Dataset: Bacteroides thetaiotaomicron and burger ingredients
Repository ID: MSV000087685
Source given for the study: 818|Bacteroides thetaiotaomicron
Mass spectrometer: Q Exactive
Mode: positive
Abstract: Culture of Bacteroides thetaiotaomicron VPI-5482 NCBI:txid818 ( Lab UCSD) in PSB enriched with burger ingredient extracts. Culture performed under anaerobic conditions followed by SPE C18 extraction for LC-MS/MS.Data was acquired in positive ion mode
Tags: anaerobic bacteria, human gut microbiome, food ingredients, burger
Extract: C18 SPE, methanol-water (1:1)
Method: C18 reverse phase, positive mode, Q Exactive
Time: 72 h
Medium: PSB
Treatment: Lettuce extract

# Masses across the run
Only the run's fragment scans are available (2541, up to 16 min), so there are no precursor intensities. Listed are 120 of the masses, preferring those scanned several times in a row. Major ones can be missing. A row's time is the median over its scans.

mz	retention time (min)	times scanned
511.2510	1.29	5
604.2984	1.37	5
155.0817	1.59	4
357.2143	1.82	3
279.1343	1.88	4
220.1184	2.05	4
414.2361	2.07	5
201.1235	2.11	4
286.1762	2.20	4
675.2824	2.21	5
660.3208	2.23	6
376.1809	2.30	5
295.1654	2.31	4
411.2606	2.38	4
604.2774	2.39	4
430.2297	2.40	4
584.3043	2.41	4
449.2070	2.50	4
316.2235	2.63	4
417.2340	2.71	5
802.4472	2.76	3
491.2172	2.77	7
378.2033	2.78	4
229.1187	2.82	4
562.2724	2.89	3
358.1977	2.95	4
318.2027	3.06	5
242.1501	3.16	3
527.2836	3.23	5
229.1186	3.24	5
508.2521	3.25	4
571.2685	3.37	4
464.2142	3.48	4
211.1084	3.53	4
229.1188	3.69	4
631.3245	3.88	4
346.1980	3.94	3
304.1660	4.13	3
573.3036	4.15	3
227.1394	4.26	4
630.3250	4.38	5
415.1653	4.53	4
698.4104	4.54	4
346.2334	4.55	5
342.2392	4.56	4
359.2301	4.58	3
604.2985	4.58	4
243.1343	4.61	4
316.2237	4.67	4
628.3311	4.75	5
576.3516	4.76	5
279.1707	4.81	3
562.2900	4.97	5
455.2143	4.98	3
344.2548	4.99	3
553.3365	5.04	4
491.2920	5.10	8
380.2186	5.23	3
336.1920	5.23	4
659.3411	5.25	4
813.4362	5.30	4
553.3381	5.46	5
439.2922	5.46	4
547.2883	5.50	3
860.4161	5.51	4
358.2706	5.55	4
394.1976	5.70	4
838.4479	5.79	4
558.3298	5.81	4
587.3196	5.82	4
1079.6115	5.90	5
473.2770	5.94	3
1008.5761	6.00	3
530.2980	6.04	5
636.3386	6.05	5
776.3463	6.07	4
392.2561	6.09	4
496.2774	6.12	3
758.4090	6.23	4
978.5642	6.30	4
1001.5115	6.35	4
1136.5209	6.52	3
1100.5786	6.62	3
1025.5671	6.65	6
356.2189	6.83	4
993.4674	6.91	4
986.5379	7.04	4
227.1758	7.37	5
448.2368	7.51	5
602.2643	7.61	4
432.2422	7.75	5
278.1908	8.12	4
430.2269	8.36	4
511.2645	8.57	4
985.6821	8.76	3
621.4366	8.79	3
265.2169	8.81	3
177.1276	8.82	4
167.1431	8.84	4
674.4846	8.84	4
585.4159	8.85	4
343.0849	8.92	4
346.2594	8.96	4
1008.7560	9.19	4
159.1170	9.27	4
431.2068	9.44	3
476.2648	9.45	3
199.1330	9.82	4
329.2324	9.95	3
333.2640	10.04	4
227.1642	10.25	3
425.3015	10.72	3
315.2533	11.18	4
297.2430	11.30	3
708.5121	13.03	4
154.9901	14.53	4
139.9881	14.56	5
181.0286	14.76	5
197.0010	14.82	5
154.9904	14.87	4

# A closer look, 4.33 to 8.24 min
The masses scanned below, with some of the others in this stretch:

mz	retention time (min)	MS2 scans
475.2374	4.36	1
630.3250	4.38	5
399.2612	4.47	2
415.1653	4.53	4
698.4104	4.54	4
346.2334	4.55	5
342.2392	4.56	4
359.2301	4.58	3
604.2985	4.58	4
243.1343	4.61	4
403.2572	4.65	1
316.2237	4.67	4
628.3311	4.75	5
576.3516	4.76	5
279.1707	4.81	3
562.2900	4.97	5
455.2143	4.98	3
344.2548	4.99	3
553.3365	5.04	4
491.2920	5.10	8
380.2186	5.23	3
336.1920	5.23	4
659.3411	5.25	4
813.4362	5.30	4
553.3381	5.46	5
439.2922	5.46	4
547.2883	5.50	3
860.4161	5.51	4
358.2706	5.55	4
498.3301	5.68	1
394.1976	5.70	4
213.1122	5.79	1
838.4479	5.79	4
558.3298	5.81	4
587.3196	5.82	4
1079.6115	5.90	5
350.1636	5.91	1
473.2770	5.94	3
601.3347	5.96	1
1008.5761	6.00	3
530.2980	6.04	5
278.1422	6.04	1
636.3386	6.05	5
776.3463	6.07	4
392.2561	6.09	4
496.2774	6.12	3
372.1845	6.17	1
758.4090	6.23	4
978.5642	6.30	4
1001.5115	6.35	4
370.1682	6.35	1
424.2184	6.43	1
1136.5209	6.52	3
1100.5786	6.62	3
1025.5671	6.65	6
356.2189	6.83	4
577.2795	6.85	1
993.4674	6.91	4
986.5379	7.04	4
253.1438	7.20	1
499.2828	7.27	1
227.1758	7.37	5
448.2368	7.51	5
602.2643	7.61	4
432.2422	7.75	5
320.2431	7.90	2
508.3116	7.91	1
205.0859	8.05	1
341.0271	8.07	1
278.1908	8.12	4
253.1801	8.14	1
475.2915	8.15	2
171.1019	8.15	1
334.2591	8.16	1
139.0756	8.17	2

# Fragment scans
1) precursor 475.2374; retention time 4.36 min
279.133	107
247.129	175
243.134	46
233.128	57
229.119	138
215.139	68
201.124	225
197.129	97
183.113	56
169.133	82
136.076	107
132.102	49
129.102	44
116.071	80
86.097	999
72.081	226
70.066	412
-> By mass alone: 136.076 C8H10NO+, 116.071 C5H10NO2+, 86.097 C5H12N+, 72.081 C4H10N+, 70.066 C4H8N+. Formula: undetermined. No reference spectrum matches.

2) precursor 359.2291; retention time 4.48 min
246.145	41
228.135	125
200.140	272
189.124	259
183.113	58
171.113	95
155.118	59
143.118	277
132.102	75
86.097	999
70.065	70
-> Ion C16H31N4O5+, likely [M+H]+ of C16H30N4O5; structure open. Estimated probability 0.97. Likely class: Polypeptides.
Peaks:
- 70.065: C4H8N+
- 86.097: C5H12N+
- 132.102: C6H14NO2+
- 143.118: C7H15N2O+
- 155.118: C8H15N2O+
- 171.113: C8H15N2O2+
- 183.113: C9H15N2O2+
- 189.124: C8H17N2O3+
- 200.140: C9H18N3O2+
- 228.135: C10H18N3O3+
- 246.145: C10H20N3O4+

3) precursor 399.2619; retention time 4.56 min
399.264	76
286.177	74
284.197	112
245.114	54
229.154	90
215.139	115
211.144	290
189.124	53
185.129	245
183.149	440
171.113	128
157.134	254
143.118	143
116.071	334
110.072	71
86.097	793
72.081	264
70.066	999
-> Ion C19H35N4O5+, likely [M+H]+ of C19H34N4O5; structure open. Estimated probability 0.95. Likely class: Polypeptides.
Ranked candidates for C19H34N4O5 [M+H]+:
- CCC(C)C(NC(=O)CN)C(=O)NC(C(=O)N1CCCC1C(=O)O)C(C)CC (in silico): 0.07
- CCC(C)C(NC(=O)CN)C(=O)NC(CC(C)C)C(=O)N1CCCC1C(=O)O (in silico): 0.06
- not listed: 0.87
Peaks:
- 70.066: C4H8N+
- 72.081: C4H10N+
- 86.097: C5H12N+
- 110.072: C5H8N3+
- 116.071: C5H10NO2+
- 143.118: C7H15N2O+
- 157.134: C8H17N2O+
- 171.113: C8H15N2O2+
- 183.149: C10H19N2O+
- 185.129: C9H17N2O2+
- 189.124: C8H17N2O3+
- 211.144: C11H19N2O2+
- 215.139: C10H19N2O3+
- 229.154: C11H21N2O3+
- 245.114: C10H17N2O5+
- 284.197: C14H26N3O3+
- 286.177: C13H24N3O4+
- 399.264: C19H35N4O5+ (precursor)

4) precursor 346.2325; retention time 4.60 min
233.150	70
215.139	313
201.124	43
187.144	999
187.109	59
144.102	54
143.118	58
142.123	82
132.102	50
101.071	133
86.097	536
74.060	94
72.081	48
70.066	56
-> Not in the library, but it fragments like Thr-Ile (CCC(C)C(NC(=O)C(N)C(C)O)C(=O)O) offset by +113.0841 = +C6H11NO. So [M+H]+ of C16H31N3O5. The link is tentative.
Peaks:
- 70.066: C4H8N+
- 72.081: C4H10N+
- 74.060: C3H8NO+
- 86.097: C5H12N+
- 101.071: C4H9N2O+
- 132.102: C6H14NO2+
- 142.123: C8H16NO+
- 143.118: C7H15N2O+
- 187.144: C9H19N2O2+
- 201.124: C9H17N2O3+
- 215.139: C10H19N2O3+
- 233.150: C10H21N2O4+

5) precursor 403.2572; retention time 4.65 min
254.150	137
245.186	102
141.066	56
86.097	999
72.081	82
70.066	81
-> Ion C18H35N4O6+, likely [M+H]+ of C18H34N4O6; structure open. Estimated probability 0.99. Likely class: Polypeptides.
Peaks:
- 70.066: C4H8N+
- 72.081: C4H10N+
- 86.097: C5H12N+
- 141.066: C6H9N2O2+
- 245.186: C12H25N2O3+
- 254.150: C12H20N3O3+

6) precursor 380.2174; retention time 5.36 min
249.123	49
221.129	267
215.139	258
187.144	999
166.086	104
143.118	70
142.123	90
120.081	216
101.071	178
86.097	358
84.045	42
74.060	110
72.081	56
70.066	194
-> Ion C19H30N3O5+, likely [M+H]+ of C19H29N3O5; structure open. Estimated probability 0.97. Likely class: Polypeptides.
Ranked candidates for C19H29N3O5 [M+H]+:
- Thr-Ile-Phe, CCC(C)C(NC(=O)C(N)C(C)O)C(=O)NC(Cc1ccccc1)C(=O)O: 0.44
- Thr-Leu-Phe, CC(C)CC(NC(=O)C(N)C(C)O)C(=O)NC(Cc1ccccc1)C(=O)O: 0.07
- not listed: 0.49
Peaks:
- 70.066: C4H8N+
- 72.081: C4H10N+
- 74.060: C3H8NO+
- 84.045: C4H6NO+
- 86.097: C5H12N+
- 101.071: C4H9N2O+
- 120.081: C8H10N+
- 142.123: C8H16NO+
- 143.118: C7H15N2O+
- 166.086: C9H12NO2+
- 187.144: C9H19N2O2+
- 215.139: C10H19N2O3+
- 221.129: C12H17N2O2+
- 249.123: C13H17N2O3+

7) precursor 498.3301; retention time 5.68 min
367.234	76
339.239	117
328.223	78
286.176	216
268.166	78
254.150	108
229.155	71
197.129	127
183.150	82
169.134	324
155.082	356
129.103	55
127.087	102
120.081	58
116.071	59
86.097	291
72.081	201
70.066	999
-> Ion C24H44N5O6+, likely [M+H]+ of C24H43N5O6; structure open. Estimated probability 0.98. Likely class: Polypeptides.
Peaks:
- 70.066: C4H8N+
- 72.081: C4H10N+
- 86.097: C5H12N+
- 116.071: C5H10NO2+
- 120.081: C8H10N+
- 127.087: C6H11N2O+
- 129.103: C6H13N2O+
- 155.082: C7H11N2O2+
- 169.134: C9H17N2O+
- 183.150: C10H19N2O+
- 197.129: C10H17N2O2+
- 229.155: C11H21N2O3+
- 254.150: C12H20N3O3+
- 268.166: C13H22N3O3+
- 286.176: C13H24N3O4+
- 328.223: C16H30N3O4+
- 339.239: C17H31N4O3+
- 367.234: C18H31N4O4+

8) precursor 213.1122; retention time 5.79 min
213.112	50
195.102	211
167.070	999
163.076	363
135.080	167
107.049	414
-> Ion formula C11H17O4+; adduct and structure open. Estimated probability 1.00. Likely class: Phenols.
Peaks:
- 107.049: C7H7O+
- 135.080: C9H11O+
- 163.076: C10H11O2+
- 167.070: C9H11O3+
- 195.102: C11H15O3+
- 213.112: C11H17O4+ (precursor)

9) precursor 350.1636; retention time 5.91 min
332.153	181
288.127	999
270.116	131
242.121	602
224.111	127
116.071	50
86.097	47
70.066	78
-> Ion C15H28NO6S+, likely [M+H]+ of C15H27NO6S; structure open. Estimated probability 0.72.
Peaks:
- 70.066: C4H8N+
- 86.097: C5H12N+
- 116.071: C5H10NO2+
- 224.111: C12H18NOS+
- 242.121: C12H20NO2S+
- 270.116: C13H20NO3S+
- 288.127: C13H22NO4S+
- 332.153: C15H26NO5S+

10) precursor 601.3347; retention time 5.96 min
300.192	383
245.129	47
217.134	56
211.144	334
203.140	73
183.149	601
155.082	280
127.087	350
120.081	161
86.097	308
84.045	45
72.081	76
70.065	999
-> Ion formula C30H45N6O7+; adduct and structure open. Estimated probability 0.99. Likely class: Polypeptides.
Peaks:
- 70.065: C4H8N+
- 72.081: C4H10N+
- 84.045: C4H6NO+
- 86.097: C5H12N+
- 120.081: C8H10N+
- 127.087: C6H11N2O+
- 155.082: C7H11N2O2+
- 183.149: C10H19N2O+
- 203.140: C9H19N2O3+
- 211.144: C11H19N2O2+
- 217.134: C13H17N2O+
- 245.129: C14H17N2O2+
- 300.192: C14H26N3O4+

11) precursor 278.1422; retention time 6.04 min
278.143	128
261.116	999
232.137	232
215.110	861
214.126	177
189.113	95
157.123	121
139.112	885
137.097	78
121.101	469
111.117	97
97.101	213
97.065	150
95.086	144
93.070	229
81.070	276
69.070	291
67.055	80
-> Ion C12H24NO4S+, likely [M+H]+ of C12H23NO4S; structure open. Estimated probability 0.98.
Ranked candidates for C12H23NO4S [M+H]+:
- NC(CSCCCCCCCCC(=O)O)C(=O)O (in silico): 0.15
- not listed: 0.85
Peaks:
- 67.055: C5H7+
- 69.070: C5H9+
- 81.070: C6H9+
- 93.070: C7H9+
- 95.086: C7H11+
- 97.065: C6H9O+
- 97.101: C7H13+
- 111.117: C8H15+
- 121.101: C9H13+
- 137.097: C9H13O+
- 139.112: C9H15O+
- 157.123: C9H17O2+
- 189.113: C9H17O4+
- 214.126: C11H20NOS+
- 215.110: C11H19O2S+
- 232.137: C11H22NO2S+
- 261.116: C12H21O4S+
- 278.143: C12H24NO4S+ (precursor)

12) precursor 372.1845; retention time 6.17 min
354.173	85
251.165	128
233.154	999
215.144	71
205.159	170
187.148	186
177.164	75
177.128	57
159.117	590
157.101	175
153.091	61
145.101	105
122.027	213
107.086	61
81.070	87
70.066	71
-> Ion formula C18H30NO5S+; adduct and structure open. Estimated probability 1.00.
Peaks:
- 70.066: C4H8N+
- 81.070: C6H9+
- 107.086: C8H11+
- 122.027: C3H8NO2S+
- 145.101: C11H13+
- 153.091: C9H13O2+
- 157.101: C12H13+
- 159.117: C12H15+
- 177.128: C12H17O+
- 177.164: C13H21+
- 187.148: C14H19+
- 205.159: C14H21O+
- 215.144: C15H19O+
- 233.154: C15H21O2+
- 251.165: C15H23O3+
- 354.173: C18H28NO4S+

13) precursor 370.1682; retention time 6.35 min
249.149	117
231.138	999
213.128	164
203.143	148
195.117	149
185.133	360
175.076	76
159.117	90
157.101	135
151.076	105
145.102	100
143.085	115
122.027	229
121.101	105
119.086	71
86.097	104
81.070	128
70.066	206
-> Ion C18H28NO5S+, likely [M+H]+ of C18H27NO5S; structure open. Estimated probability 0.96.
Peaks:
- 70.066: C4H8N+
- 81.070: C6H9+
- 86.097: C5H12N+
- 119.086: C9H11+
- 121.101: C9H13+
- 122.027: C3H8NO2S+
- 143.085: C11H11+
- 145.102: C11H13+
- 151.076: C9H11O2+
- 157.101: C12H13+
- 159.117: C12H15+
- 175.076: C11H11O2+
- 185.133: C14H17+
- 195.117: C15H15+
- 203.143: C14H19O+
- 213.128: C15H17O+
- 231.138: C15H19O2+
- 249.149: C15H21O3+

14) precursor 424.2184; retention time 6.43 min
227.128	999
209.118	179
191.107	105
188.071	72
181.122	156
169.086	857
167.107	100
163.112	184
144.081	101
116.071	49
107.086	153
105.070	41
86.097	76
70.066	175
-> Ion C18H34NO10+, likely [M+NH4]+ of C18H30O10; structure open. Estimated probability 0.97.
Peaks:
- 105.070: C8H9+
- 107.086: C8H11+
- 163.112: C11H15O+
- 167.107: C10H15O2+
- 169.086: C9H13O3+
- 181.122: C11H17O2+
- 188.071: C11H10NO2+
- 191.107: C12H15O2+
- 209.118: C12H17O3+
- 227.128: C12H19O4+

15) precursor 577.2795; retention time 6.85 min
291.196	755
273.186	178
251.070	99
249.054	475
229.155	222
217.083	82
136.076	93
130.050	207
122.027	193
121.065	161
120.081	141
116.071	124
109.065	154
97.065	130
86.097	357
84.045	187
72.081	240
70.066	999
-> By mass alone: 136.076 C8H10NO+, 130.050 C5H8NO3+, 121.065 C8H9O+, 120.081 C8H10N+, 116.071 C5H10NO2+, 109.065 C7H9O+, 97.065 C6H9O+, 86.097 C5H12N+, 84.045 C4H6NO+, 72.081 C4H10N+, 70.066 C4H8N+. Formula: undetermined. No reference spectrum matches.

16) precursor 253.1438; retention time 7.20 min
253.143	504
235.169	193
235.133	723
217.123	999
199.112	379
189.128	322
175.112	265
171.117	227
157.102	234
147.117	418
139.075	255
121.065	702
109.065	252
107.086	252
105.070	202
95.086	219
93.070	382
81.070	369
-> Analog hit: Burrodin | C=C1C(=O)OC2CC(C)C3C(O)CC(=O)C3(C)CC12 | [M+H]+ | delta -12.0000 | -C. Formula C14H20O4, [M+H]+. Treat the relationship as a lead only.
Peaks:
- 81.070: C6H9+
- 93.070: C7H9+
- 95.086: C7H11+
- 105.070: C8H9+
- 107.086: C8H11+
- 109.065: C7H9O+
- 121.065: C8H9O+
- 147.117: C11H15+
- 157.102: C12H13+
- 171.117: C13H15+
- 175.112: C12H15O+
- 189.128: C13H17O+
- 199.112: C14H15O+
- 217.123: C14H17O2+
- 235.133: C14H19O3+
- 253.143: C14H21O4+ (precursor)

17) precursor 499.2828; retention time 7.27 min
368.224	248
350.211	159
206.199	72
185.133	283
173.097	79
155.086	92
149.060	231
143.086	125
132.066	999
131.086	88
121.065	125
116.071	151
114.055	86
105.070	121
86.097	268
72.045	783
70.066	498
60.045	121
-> By mass alone: 155.086 C12H11+, 143.086 C11H11+, 132.066 C5H10NO3+, 131.086 C10H11+, 121.065 C8H9O+, 116.071 C5H10NO2+, 114.055 C5H8NO2+, 105.070 C8H9+, 86.097 C5H12N+, 72.045 C3H6NO+, 70.066 C4H8N+, 60.045 C2H6NO+. Ranked ion formulas (unconfirmed): C25H43N2O6S+ 0.08. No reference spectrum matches.

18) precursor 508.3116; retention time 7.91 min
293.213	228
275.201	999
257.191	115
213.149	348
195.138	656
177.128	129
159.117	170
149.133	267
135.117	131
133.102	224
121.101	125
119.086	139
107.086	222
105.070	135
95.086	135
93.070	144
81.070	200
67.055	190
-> Ion C24H46NO10+, likely [M+NH4]+ of C24H42O10; structure open. Estimated probability 0.96. Likely class: Fatty Acyls.
Peaks:
- 67.055: C5H7+
- 81.070: C6H9+
- 93.070: C7H9+
- 95.086: C7H11+
- 105.070: C8H9+
- 107.086: C8H11+
- 119.086: C9H11+
- 121.101: C9H13+
- 133.102: C10H13+
- 135.117: C10H15+
- 149.133: C11H17+
- 159.117: C12H15+
- 177.128: C12H17O+
- 195.138: C12H19O2+
- 213.149: C12H21O3+
- 257.191: C18H25O+
- 275.201: C18H27O2+

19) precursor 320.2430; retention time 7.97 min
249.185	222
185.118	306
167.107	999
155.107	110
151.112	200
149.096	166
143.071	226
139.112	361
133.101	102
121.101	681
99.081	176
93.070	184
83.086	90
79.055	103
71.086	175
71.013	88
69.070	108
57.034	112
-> A weak lead: FA 16:1;O3, C16H30O5, [M+NH4]+. Estimated probability 0.69.
Peaks:
- 57.034: C3H5O+
- 69.070: C5H9+
- 71.013: C3H3O2+
- 71.086: C5H11+
- 79.055: C6H7+
- 83.086: C6H11+
- 93.070: C7H9+
- 99.081: C6H11O+
- 121.101: C9H13+
- 133.101: C10H13+
- 139.112: C9H15O+
- 143.071: C7H11O3+
- 149.096: C10H13O+
- 151.112: C10H15O+
- 155.107: C9H15O2+
- 167.107: C10H15O2+
- 249.185: C16H25O2+

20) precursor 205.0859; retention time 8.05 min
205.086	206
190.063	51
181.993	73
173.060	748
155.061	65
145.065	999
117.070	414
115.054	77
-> Ion formula C12H13O3+; adduct and structure open. Estimated probability 1.00. Likely class: Naphthalenes.
Peaks:
- 115.054: C9H7+
- 117.070: C9H9+
- 145.065: C10H9O+
- 173.060: C11H9O2+
- 205.086: C12H13O3+ (precursor)

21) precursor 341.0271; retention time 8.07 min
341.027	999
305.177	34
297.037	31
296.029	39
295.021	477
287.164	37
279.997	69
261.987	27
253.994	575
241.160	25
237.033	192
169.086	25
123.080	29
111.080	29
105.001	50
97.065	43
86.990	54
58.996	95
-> Ion C13H13N2O5S2+, likely [M+H]+ of C13H12N2O5S2; structure open. Estimated probability 0.84. Likely class: Carboxylic acids and derivatives.
Peaks:
- 58.996: C2H3S+
- 86.990: C3H3OS+
- 97.065: C6H9O+
- 105.001: C3H5O2S+
- 237.033: C10H9N2O3S+
- 253.994: C10H8NO3S2+
- 279.997: C11H8N2O3S2+•
- 295.021: C12H11N2O3S2+
- 297.037: C12H13N2O3S2+
- 341.027: C13H13N2O5S2+ (precursor)

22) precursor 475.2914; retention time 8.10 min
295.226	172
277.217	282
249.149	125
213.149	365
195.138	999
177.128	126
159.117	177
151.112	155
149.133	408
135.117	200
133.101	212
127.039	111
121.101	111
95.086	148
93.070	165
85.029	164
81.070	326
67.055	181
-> Ranked ion formulas (unconfirmed): C24H43O9+ 0.72; C25H47O4S2+ 0.10. Top candidate: [M+H]+ of C24H42O9. If C24H43O9+: assigned product ions: 295.226 C18H31O3+, 277.217 C18H29O2+, 249.149 C15H21O3+, 213.149 C12H21O3+, 195.138 C12H19O2+, 177.128 C12H17O+, 159.117 C12H15+, 151.112 C10H15O+, 149.133 C11H17+, 135.117 C10H15+, 133.101 C10H13+, 127.039 C6H7O3+, 121.101 C9H13+, 95.086 C7H11+, 93.070 C7H9+, 85.029 C4H5O2+, 81.070 C6H9+, 67.055 C5H7+. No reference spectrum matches.

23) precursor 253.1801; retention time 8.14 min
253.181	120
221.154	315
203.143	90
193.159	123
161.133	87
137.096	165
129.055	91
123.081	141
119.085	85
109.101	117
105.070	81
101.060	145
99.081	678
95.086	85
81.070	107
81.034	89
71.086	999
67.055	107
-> A weak lead: FA 14:3;O methyl ester, C15H24O3, [M+H]+. Estimated probability 0.74.
Peaks:
- 67.055: C5H7+
- 71.086: C5H11+
- 81.034: C5H5O+
- 81.070: C6H9+
- 95.086: C7H11+
- 99.081: C6H11O+
- 101.060: C5H9O2+
- 105.070: C8H9+
- 109.101: C8H13+
- 119.085: C9H11+
- 123.081: C8H11O+
- 129.055: C6H9O3+
- 137.096: C9H13O+
- 161.133: C12H17+
- 193.159: C13H21O+
- 203.143: C14H19O+
- 221.154: C14H21O2+
- 253.181: C15H25O3+ (precursor)

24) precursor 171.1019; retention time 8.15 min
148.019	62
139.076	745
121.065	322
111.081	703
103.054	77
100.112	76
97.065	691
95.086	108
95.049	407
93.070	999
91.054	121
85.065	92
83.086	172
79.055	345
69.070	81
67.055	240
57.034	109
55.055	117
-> Level 3: related to the [M+H]+ ion of Methyl jasmonate, CCC=CCC1C(=O)CCC1CC(=O)OC, with -C4H6 (-54.0470 Da). Likely C9H14O3, observed as [M+H]+. The link is tentative.
Peaks:
- 55.055: C4H7+
- 57.034: C3H5O+
- 67.055: C5H7+
- 69.070: C5H9+
- 79.055: C6H7+
- 83.086: C6H11+
- 85.065: C5H9O+
- 91.054: C7H7+
- 93.070: C7H9+
- 95.049: C6H7O+
- 95.086: C7H11+
- 97.065: C6H9O+
- 111.081: C7H11O+
- 121.065: C8H9O+
- 139.076: C8H11O2+

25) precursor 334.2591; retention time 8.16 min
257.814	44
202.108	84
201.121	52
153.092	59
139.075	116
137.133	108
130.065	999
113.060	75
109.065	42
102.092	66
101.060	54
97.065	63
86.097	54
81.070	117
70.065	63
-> Ion formula probably C17H36NO5+. A better scan would help confirm this. Estimated probability 0.75.
Peaks:
- 81.070: C6H9+
- 97.065: C6H9O+
- 101.060: C5H9O2+
- 109.065: C7H9O+
- 113.060: C6H9O2+
- 137.133: C10H17+
- 139.075: C8H11O2+
- 153.092: C9H13O2+

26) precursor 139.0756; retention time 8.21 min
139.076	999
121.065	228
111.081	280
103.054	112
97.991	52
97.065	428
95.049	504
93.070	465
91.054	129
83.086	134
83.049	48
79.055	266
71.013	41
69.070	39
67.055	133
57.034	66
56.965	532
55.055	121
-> Ion formula C8H11O2+; adduct and structure open. Estimated probability 1.00.
Peaks:
- 55.055: C4H7+
- 57.034: C3H5O+
- 67.055: C5H7+
- 69.070: C5H9+
- 71.013: C3H3O2+
- 79.055: C6H7+
- 83.049: C5H7O+
- 83.086: C6H11+
- 91.054: C7H7+
- 93.070: C7H9+
- 95.049: C6H7O+
- 97.065: C6H9O+
- 103.054: C8H7+
- 111.081: C7H11O+
- 121.065: C8H9O+
- 139.076: C8H11O2+ (precursor)

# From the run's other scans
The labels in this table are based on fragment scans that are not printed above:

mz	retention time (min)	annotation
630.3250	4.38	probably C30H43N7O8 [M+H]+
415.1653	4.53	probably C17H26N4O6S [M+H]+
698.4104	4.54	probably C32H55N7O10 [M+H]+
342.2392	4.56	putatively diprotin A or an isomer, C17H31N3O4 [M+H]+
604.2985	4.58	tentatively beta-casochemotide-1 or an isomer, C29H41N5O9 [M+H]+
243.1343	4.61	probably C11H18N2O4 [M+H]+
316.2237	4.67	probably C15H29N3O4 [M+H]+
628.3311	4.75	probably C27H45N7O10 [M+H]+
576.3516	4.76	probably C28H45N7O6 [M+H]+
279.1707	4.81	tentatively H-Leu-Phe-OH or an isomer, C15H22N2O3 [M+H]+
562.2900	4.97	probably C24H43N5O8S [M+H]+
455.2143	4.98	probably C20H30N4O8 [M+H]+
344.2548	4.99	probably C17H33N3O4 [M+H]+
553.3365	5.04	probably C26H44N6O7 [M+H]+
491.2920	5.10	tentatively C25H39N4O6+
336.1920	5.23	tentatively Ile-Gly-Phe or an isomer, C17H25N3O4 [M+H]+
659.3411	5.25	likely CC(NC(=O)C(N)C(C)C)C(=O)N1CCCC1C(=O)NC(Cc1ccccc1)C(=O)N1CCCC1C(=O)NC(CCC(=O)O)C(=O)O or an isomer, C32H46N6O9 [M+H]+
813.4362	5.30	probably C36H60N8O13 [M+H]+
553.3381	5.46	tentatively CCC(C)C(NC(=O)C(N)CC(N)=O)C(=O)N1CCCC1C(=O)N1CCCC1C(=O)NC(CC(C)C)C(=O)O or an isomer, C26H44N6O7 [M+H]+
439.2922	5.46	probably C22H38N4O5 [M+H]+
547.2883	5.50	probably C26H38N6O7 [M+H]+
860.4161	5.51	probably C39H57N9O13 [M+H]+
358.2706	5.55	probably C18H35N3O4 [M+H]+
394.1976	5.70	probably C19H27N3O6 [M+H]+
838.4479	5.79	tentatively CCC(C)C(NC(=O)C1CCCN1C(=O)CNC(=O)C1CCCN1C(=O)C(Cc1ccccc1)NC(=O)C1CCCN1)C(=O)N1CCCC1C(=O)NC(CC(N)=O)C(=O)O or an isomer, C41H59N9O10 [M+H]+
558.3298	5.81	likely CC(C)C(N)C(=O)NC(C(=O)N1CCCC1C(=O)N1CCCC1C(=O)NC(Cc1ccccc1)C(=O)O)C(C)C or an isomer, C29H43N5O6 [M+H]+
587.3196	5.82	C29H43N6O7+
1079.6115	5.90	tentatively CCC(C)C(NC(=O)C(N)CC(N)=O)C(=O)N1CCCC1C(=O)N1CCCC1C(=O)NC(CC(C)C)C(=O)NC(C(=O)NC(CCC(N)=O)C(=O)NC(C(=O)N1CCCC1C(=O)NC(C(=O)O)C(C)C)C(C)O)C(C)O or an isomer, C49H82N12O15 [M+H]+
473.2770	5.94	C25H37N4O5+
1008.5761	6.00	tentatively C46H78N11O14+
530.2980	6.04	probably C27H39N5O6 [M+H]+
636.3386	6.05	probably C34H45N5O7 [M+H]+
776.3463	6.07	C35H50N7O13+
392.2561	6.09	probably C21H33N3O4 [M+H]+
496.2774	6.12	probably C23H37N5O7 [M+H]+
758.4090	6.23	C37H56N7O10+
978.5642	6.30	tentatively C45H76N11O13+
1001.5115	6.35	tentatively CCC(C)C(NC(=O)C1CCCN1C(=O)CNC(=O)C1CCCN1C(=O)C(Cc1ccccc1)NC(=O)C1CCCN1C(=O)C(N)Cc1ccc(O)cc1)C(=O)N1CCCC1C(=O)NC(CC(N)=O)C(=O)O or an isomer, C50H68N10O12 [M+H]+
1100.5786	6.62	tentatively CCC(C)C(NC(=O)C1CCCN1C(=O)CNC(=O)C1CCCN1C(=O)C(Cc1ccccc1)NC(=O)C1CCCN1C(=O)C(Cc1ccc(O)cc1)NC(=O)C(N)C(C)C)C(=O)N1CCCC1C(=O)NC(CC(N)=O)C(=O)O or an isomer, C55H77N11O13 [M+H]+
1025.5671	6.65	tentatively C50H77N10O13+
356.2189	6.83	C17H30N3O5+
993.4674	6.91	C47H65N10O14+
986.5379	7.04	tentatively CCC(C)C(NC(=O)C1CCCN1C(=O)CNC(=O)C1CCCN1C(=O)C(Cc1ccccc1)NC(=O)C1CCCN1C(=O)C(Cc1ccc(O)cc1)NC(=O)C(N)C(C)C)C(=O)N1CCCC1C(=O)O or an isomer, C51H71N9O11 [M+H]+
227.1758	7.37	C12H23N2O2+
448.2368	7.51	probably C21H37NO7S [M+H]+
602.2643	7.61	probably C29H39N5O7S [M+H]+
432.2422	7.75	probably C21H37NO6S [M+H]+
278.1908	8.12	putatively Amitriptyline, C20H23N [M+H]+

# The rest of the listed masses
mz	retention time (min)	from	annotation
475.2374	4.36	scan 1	unknown
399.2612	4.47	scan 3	probably C19H34N4O5 [M+H]+
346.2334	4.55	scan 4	probably C16H31N3O5 [M+H]+
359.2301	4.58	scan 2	probably C16H30N4O5 [M+H]+
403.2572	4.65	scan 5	probably C18H34N4O6 [M+H]+
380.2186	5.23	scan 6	probably C19H29N3O5 [M+H]+
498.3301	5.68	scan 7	probably C24H43N5O6 [M+H]+
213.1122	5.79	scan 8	C11H17O4+
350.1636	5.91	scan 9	probably C15H27NO6S [M+H]+
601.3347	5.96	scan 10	C30H45N6O7+
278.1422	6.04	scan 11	probably C12H23NO4S [M+H]+
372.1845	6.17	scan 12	C18H30NO5S+
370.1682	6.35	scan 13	probably C18H27NO5S [M+H]+
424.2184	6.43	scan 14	probably C18H30O10 [M+NH4]+
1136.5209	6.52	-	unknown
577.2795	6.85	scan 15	unknown
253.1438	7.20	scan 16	probably C14H20O4 [M+H]+
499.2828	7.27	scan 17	unknown
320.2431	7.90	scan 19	tentatively FA 16:1;O3, C16H30O5 [M+NH4]+
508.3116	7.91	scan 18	probably C24H42O10 [M+NH4]+
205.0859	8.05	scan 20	C12H13O3+
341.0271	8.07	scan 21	probably C13H12N2O5S2 [M+H]+
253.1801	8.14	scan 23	tentatively FA 14:3;O methyl ester, C15H24O3 [M+H]+
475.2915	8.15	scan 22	unknown
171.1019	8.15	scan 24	probably C9H14O3 [M+H]+
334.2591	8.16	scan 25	tentatively C17H36NO5+
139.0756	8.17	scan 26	C8H11O2+